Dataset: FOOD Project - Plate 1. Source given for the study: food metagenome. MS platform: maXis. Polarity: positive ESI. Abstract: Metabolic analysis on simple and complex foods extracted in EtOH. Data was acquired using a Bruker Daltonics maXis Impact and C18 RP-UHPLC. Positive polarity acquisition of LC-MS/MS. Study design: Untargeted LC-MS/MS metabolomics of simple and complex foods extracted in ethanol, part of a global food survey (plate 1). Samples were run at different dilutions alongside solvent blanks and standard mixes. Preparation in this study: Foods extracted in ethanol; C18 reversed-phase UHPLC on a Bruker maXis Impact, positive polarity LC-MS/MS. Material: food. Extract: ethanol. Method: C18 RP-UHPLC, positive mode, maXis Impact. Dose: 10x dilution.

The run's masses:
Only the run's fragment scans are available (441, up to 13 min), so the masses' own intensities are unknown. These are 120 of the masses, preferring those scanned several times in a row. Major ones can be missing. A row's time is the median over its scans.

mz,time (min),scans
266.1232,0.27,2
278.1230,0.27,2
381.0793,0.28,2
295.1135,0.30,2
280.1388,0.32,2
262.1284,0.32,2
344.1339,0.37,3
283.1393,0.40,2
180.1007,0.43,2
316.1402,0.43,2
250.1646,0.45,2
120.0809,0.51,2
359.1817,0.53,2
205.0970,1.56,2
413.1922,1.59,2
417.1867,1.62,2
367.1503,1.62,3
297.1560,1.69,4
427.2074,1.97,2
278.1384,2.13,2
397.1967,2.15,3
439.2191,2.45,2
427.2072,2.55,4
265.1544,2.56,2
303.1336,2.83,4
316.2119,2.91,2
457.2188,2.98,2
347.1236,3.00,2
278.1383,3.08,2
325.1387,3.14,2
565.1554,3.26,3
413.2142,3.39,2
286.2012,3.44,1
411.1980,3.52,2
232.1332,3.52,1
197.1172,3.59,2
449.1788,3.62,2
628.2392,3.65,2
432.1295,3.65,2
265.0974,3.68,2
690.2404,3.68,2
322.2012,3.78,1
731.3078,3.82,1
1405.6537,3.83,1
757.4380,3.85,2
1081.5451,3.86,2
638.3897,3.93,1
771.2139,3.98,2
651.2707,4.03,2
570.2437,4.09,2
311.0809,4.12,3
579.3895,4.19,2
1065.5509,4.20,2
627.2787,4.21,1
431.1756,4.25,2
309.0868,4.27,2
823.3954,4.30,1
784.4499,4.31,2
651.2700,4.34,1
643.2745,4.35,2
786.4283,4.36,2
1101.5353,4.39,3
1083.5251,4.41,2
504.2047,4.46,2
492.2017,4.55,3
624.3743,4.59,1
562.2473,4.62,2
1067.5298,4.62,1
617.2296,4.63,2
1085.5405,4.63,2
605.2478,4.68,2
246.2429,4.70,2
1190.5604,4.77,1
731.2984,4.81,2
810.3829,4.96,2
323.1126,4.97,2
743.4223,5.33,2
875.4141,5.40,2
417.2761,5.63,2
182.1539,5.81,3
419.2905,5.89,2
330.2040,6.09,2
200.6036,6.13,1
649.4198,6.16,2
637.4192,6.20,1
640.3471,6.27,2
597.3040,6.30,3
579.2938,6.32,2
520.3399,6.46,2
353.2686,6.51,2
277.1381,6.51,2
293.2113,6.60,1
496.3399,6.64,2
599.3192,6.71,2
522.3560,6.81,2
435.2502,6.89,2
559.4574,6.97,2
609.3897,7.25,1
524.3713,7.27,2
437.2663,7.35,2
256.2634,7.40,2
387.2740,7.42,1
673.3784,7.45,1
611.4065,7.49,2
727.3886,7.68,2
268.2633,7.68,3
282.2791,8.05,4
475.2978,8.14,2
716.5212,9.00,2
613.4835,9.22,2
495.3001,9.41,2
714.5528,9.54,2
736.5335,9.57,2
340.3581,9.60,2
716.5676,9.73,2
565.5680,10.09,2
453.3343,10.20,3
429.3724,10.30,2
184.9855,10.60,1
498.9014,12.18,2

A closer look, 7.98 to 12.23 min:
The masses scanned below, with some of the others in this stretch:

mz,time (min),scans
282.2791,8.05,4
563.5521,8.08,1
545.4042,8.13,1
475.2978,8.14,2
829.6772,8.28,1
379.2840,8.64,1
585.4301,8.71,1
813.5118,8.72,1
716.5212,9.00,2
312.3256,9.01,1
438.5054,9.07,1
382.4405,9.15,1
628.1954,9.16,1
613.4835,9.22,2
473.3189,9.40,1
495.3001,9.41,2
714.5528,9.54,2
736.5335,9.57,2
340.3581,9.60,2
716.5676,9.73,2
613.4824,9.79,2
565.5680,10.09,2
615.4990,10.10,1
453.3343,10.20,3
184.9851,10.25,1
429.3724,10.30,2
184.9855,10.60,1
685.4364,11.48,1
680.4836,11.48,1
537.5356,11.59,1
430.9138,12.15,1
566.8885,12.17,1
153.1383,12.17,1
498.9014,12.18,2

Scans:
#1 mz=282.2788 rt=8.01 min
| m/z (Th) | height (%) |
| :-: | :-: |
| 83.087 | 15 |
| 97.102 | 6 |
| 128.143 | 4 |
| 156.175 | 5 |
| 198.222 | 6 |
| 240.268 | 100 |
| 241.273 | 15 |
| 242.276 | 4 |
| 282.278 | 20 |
Ion formula C18H36NO+; adduct and structure open. A better scan would help confirm this.

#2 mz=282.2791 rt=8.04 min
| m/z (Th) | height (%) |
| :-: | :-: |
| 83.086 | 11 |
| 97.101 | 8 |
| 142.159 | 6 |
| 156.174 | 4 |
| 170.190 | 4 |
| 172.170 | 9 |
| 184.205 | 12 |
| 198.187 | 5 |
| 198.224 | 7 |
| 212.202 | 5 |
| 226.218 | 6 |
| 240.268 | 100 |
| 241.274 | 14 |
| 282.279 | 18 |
Ion formula C18H36NO+; adduct and structure open. (p = 1.00).
Structure candidates for C18H35NO [M+H]+, most likely first: CCCCCCC=CCCCCCCCCNC(C)=O (in silico) (16%); something else (84%)
Assigned peaks: 83.086 C6H11+; 97.101 C7H13+; 142.159 C9H20N+; 170.190 C11H24N+; 172.170 C10H22NO+; 184.205 C12H26N+; 226.218 C14H28NO+; 240.268 C16H34N+; 282.279 C18H36NO+ precursor

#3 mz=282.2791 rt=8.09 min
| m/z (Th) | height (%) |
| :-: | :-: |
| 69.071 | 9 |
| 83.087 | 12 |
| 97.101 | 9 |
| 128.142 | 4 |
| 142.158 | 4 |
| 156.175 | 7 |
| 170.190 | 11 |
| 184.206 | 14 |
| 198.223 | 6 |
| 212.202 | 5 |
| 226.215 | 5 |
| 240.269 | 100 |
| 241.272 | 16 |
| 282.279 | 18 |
Ion formula C18H36NO+; adduct and structure open. (p = 1.00).
Structure candidates for C18H35NO [M+H]+, most likely first: CCCCCCC=CCCCCCCCCNC(C)=O (in silico) (16%); something else (84%)
Assigned peaks: 83.087 C6H11+; 97.101 C7H13+; 156.175 C10H22N+; 170.190 C11H24N+; 184.206 C12H26N+; 198.223 C13H28N+; 212.202 C13H26NO+; 240.269 C16H34N+; 282.279 C18H36NO+ precursor

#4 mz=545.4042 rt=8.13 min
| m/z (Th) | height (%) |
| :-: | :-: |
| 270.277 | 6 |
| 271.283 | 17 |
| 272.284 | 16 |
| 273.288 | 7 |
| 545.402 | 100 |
Best ion formula, uncertain: C28H58NaO8+. Another ion of the same compound would help confirm this.

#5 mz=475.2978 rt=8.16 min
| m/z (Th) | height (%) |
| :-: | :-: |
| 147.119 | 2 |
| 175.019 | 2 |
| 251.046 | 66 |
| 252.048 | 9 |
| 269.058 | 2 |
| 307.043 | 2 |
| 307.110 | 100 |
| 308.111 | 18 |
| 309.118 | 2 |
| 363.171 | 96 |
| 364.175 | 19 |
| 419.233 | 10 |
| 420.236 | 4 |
Likely formula C28H43O4P ([M+H]+, ion C28H44O4P+). (p = 0.90). Likely class: Organic phosphoric acids and derivatives.
Assigned peaks: 251.046 C12H12O4P+; 307.110 C16H20O4P+; 363.171 C20H28O4P+

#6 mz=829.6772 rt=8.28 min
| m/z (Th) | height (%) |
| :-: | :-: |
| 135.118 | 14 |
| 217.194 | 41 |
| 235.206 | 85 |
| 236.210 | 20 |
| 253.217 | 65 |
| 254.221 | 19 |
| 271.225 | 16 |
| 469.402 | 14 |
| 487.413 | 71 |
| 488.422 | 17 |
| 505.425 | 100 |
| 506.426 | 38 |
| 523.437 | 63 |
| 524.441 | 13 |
Formula: undetermined. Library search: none.

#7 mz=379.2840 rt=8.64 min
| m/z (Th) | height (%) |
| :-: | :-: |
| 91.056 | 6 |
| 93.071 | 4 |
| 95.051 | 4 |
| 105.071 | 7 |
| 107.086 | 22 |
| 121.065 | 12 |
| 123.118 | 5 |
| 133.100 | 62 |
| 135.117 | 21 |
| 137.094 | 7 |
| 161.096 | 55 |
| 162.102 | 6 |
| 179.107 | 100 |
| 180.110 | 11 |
Likely formula C23H38O4 ([M+H]+, ion C23H39O4+). (p = 0.81).
Structure candidates for C23H38O4 [M+H]+, most likely first: CCCCCCCCCCCC(=O)OC1CC(C)(C)C2=CC(=O)OC2(C)C1 (in silico) (19%); something else (81%)
Assigned peaks: 105.071 C8H9+; 107.086 C8H11+; 121.065 C8H9O+; 123.118 C9H15+; 133.100 C10H13+; 135.117 C10H15+; 161.096 C11H13O+; 179.107 C11H15O2+

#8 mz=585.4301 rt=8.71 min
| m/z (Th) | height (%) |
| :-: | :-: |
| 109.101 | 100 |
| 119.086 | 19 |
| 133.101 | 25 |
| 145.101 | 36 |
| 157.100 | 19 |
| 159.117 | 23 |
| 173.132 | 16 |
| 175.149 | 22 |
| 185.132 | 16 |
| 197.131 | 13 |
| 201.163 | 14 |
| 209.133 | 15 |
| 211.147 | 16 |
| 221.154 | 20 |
Likely formula C40H56O3 ([M+H]+, ion C40H57O3+). (p = 0.81). Likely class: Prenol lipids.
Structure candidates for C40H56O3 [M+H]+, most likely first: Antheraxanthin, CC(C=CC=C(C)C=CC1=C(C)CC(O)CC1(C)C)=CC=CC=C(C)C=CC=C(C)C=CC12OC1(C)CC(O)CC2(C)C (24%); capsanthin, CC(C=CC=C(C)C=CC(=O)C1(C)CC(O)CC1(C)C)=CC=CC=C(C)C=CC=C(C)C=CC1=C(C)CC(O)CC1(C)C (21%); CC(=O)CCCC(C)(C)C(=O)C=CC(C)=CC=CC(C)=CC=CC=C(C)C=CC=C(C)C=CC12OC1(C)CCCC2(C)C (4%); something else (51%)
Assigned peaks: 109.101 C8H13+; 119.086 C9H11+; 133.101 C10H13+; 145.101 C11H13+; 159.117 C12H15+; 173.132 C13H17+; 175.149 C13H19+; 209.133 C16H17+; 221.154 C14H21O2+

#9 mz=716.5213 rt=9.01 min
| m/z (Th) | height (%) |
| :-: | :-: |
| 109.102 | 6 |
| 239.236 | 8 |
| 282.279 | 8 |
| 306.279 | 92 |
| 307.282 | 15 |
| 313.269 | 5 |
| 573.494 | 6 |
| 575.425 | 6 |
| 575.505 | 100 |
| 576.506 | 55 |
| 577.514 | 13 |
phosphatidylethanolamine; PE 34:2; C39H74NO8P; [M+H]+. Only the total of carbons and double bonds is known.
Assigned peaks: 109.102 C8H13+; 282.279 C18H36NO+; 306.279 C20H36NO+; 575.505 C37H67O4+

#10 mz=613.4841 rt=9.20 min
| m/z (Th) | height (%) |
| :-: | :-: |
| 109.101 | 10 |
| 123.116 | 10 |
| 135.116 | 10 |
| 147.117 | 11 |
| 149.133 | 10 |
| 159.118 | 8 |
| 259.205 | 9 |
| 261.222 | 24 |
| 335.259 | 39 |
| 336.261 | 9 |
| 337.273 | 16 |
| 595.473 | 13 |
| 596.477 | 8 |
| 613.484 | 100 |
Likely formula C39H64O5 ([M+H]+, ion C39H65O5+). (p = 0.94). Likely class: Glycerolipids.
Assigned peaks: 109.101 C8H13+; 123.116 C9H15+; 147.117 C11H15+; 149.133 C11H17+; 159.118 C12H15+; 261.222 C18H29O+; 335.259 C21H35O3+; 337.273 C21H37O3+; 595.473 C39H63O4+; 613.484 C39H65O5+ precursor

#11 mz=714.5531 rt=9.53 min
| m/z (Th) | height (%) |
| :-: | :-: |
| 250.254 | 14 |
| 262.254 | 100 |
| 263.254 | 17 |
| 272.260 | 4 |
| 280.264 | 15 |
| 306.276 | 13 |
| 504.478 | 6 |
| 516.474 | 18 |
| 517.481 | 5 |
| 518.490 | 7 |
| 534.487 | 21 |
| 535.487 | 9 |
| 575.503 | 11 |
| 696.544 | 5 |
Tentatively the lipid HexCer 34:2;O3 (C40H75NO9, [M+H]+). (p = 0.52).
Assigned peaks: 250.254 C17H32N+; 262.254 C18H32N+; 280.264 C18H34NO+; 504.478 C33H62NO2+; 534.487 C34H64NO3+; 535.487 C38H63O+; 575.503 C37H67O4+; 696.544 C40H74NO8+

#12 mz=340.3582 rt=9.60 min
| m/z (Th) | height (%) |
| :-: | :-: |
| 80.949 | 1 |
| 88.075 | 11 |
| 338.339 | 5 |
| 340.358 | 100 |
Likely formula C22H45NO ([M+H]+, ion C22H46NO+). A better scan would help confirm this. (p = 0.86).
Structure candidates for C22H45NO [M+H]+, most likely first: 4-octadecylmorpholine, CCCCCCCCCCCCCCCCCCN1CCOCC1 (13%); N-octadecylbutanamide, CCCCCCCCCCCCCCCCCCNC(=O)CCC (3%); something else (84%)
Assigned peaks: 88.075 C4H10NO+; 340.358 C22H46NO+ precursor

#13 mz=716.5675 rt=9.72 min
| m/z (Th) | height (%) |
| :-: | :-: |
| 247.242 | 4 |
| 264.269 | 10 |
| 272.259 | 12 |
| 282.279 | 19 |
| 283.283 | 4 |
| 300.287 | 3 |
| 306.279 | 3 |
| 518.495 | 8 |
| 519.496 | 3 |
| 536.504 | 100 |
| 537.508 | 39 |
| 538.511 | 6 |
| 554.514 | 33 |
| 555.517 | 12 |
Likely formula C40H77NO9 ([M+H]+, ion C40H78NO9+). (p = 0.99). Likely class: Sphingolipids.
Assigned peaks: 247.242 C18H31+; 264.269 C18H34N+; 272.259 C16H34NO2+; 282.279 C18H36NO+; 518.495 C34H64NO2+; 536.504 C34H66NO3+; 554.514 C34H68NO4+

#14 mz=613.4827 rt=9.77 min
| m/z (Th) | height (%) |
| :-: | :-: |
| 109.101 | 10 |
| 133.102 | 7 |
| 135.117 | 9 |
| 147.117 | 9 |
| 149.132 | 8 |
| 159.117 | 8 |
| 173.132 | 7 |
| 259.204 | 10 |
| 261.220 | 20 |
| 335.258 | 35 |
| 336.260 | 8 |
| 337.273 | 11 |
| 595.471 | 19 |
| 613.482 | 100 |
Likely formula C39H64O5 ([M+H]+, ion C39H65O5+). (p = 0.95). Likely class: Glycerolipids.
Assigned peaks: 109.101 C8H13+; 133.102 C10H13+; 135.117 C10H15+; 147.117 C11H15+; 149.132 C11H17+; 159.117 C12H15+; 173.132 C13H17+; 335.258 C21H35O3+; 337.273 C21H37O3+; 595.471 C39H63O4+; 613.482 C39H65O5+ precursor

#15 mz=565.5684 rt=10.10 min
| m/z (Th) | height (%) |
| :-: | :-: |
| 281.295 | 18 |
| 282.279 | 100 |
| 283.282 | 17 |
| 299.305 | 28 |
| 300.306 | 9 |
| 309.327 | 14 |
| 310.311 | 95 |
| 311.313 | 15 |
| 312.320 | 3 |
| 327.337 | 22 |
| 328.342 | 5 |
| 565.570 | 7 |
[M+H]+ of C36H72N2O2; probably N-[2-(hexadecanoylamino)ethyl]octadecanamide, CCCCCCCCCCCCCCCCCC(=O)NCCNC(=O)CCCCCCCCCCCCCCC or a near isomer. (p = 0.73). Likely class: Fatty Acyls.
Assigned peaks: 281.295 C18H37N2+; 282.279 C18H36NO+; 299.305 C18H39N2O+; 309.327 C20H41N2+; 310.311 C20H40NO+; 327.337 C20H43N2O+; 565.570 C36H73N2O2+ precursor

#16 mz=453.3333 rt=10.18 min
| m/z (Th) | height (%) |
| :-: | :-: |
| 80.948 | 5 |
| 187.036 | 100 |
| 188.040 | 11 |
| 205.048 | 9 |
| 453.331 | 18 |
Best ion formula, uncertain: C28H46NaO3+. (p = 0.58).
Structure candidates for C28H46O3 [M+Na]+, most likely first: Cc1c(O)cc2c(c1C=O)OC(C)(CCCC(C)CCCC(C)CCCC(C)C)CC2 (11%); Cc1cc(O)c(C=O)c2c1OC(C)(CCCC(C)CCCC(C)CCCC(C)C)CC2 (10%); CC(=O)c1c(O)ccc2c1OC(C)(CCCC(C)CCCC(C)CCCC(C)C)CC2 (6%); CC(=O)c1cc2c(cc1O)OC(C)(CCCC(C)CCCC(C)CCCC(C)C)CC2 (4%); something else (69%)
Assigned peaks: 187.036 C9H8NaO3+; 453.331 C28H46NaO3+ precursor

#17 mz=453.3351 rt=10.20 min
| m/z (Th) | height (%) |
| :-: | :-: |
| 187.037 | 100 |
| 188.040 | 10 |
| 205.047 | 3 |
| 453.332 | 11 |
Best ion formula, uncertain: C28H46NaO3+. (p = 0.58).
Structure candidates for C28H46O3 [M+Na]+, most likely first: Cc1c(O)cc2c(c1C=O)OC(C)(CCCC(C)CCCC(C)CCCC(C)C)CC2 (11%); Cc1cc(O)c(C=O)c2c1OC(C)(CCCC(C)CCCC(C)CCCC(C)C)CC2 (10%); CC(=O)c1c(O)ccc2c1OC(C)(CCCC(C)CCCC(C)CCCC(C)C)CC2 (6%); CC(=O)c1cc2c(cc1O)OC(C)(CCCC(C)CCCC(C)CCCC(C)C)CC2 (4%); something else (69%)
Assigned peaks: 187.037 C9H8NaO3+; 453.332 C28H46NaO3+ precursor

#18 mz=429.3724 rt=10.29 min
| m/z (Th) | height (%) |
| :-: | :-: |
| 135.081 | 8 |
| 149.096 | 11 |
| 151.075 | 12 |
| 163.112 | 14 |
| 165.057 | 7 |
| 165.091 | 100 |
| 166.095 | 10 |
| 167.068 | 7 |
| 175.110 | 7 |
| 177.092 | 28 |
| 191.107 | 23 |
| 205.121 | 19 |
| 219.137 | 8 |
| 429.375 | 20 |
Best ion formula, uncertain: C29H49O2+. (p = 0.58).
Assigned peaks: 135.081 C9H11O+; 149.096 C10H13O+; 151.075 C9H11O2+; 163.112 C11H15O+; 165.091 C10H13O2+; 177.092 C11H13O2+; 191.107 C12H15O2+; 429.375 C29H49O2+ precursor

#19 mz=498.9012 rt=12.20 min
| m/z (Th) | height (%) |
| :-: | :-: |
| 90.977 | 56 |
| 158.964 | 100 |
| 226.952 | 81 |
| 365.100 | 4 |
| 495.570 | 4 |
Reads as salt cluster ion. (p = 0.96)

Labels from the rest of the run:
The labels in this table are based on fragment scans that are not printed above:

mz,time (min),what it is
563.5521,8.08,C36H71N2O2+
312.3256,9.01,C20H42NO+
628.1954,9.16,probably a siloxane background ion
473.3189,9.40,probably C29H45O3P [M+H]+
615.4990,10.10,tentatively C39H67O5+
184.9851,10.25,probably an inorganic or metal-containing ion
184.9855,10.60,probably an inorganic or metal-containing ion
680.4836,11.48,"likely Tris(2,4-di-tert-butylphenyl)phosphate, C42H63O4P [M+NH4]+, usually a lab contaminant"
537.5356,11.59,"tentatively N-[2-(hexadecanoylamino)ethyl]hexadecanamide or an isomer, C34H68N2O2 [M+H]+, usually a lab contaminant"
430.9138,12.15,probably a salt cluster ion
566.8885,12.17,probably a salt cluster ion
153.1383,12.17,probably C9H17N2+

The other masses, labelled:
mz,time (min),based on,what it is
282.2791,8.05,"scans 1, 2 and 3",probably C18H36NO+
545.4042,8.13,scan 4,tentatively C28H58NaO8+
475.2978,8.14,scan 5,probably C28H43O4P [M+H]+
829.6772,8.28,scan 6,unassigned
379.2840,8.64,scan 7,probably C23H38O4 [M+H]+
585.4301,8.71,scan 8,probably C40H56O3 [M+H]+
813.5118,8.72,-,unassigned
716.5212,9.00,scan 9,"PE 34:2, C39H74NO8P [M+H]+"
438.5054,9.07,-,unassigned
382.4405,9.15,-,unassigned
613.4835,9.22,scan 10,probably C39H64O5 [M+H]+
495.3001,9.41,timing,probably [M+Na]+ of the molecule that gives 473.3189 (C29H45O3P)
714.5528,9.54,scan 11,"tentatively HexCer 34:2;O3, C40H75NO9 [M+H]+"
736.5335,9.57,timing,probably [M+Na]+ of the molecule that gives 714.5528 (tentatively HexCer 34:2;O3)
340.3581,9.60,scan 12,probably C22H45NO [M+H]+
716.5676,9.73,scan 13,probably C40H77NO9 [M+H]+
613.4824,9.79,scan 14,probably C39H64O5 [M+H]+
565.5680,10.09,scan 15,"likely N-[2-(hexadecanoylamino)ethyl]octadecanamide or an isomer, C36H72N2O2 [M+H]+, usually a lab contaminant"
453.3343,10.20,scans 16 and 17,tentatively C28H46NaO3+
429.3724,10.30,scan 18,tentatively C29H49O2+
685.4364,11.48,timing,"probably [M+Na]+ of the molecule that gives 680.4836 (likely Tris(2,4-di-tert-butylphenyl)phosphate), usually a lab contaminant"
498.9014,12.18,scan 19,probably a salt cluster ion

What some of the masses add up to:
- At 9.40 min, 2 masses probably come from one molecule, C29H45O3P: 473.3189 [M+H]+ and 495.3001 [M+Na]+.
- At 9.54 min, 2 masses probably come from one molecule, tentatively HexCer 34:2;O3 (C40H75NO9): 714.5528 [M+H]+ and 736.5335 [M+Na]+.
- At 11.48 min, 2 masses probably come from one molecule, likely Tris(2,4-di-tert-butylphenyl)phosphate (C42H63O4P), usually a lab contaminant: 680.4836 [M+NH4]+ and 685.4364 [M+Na]+.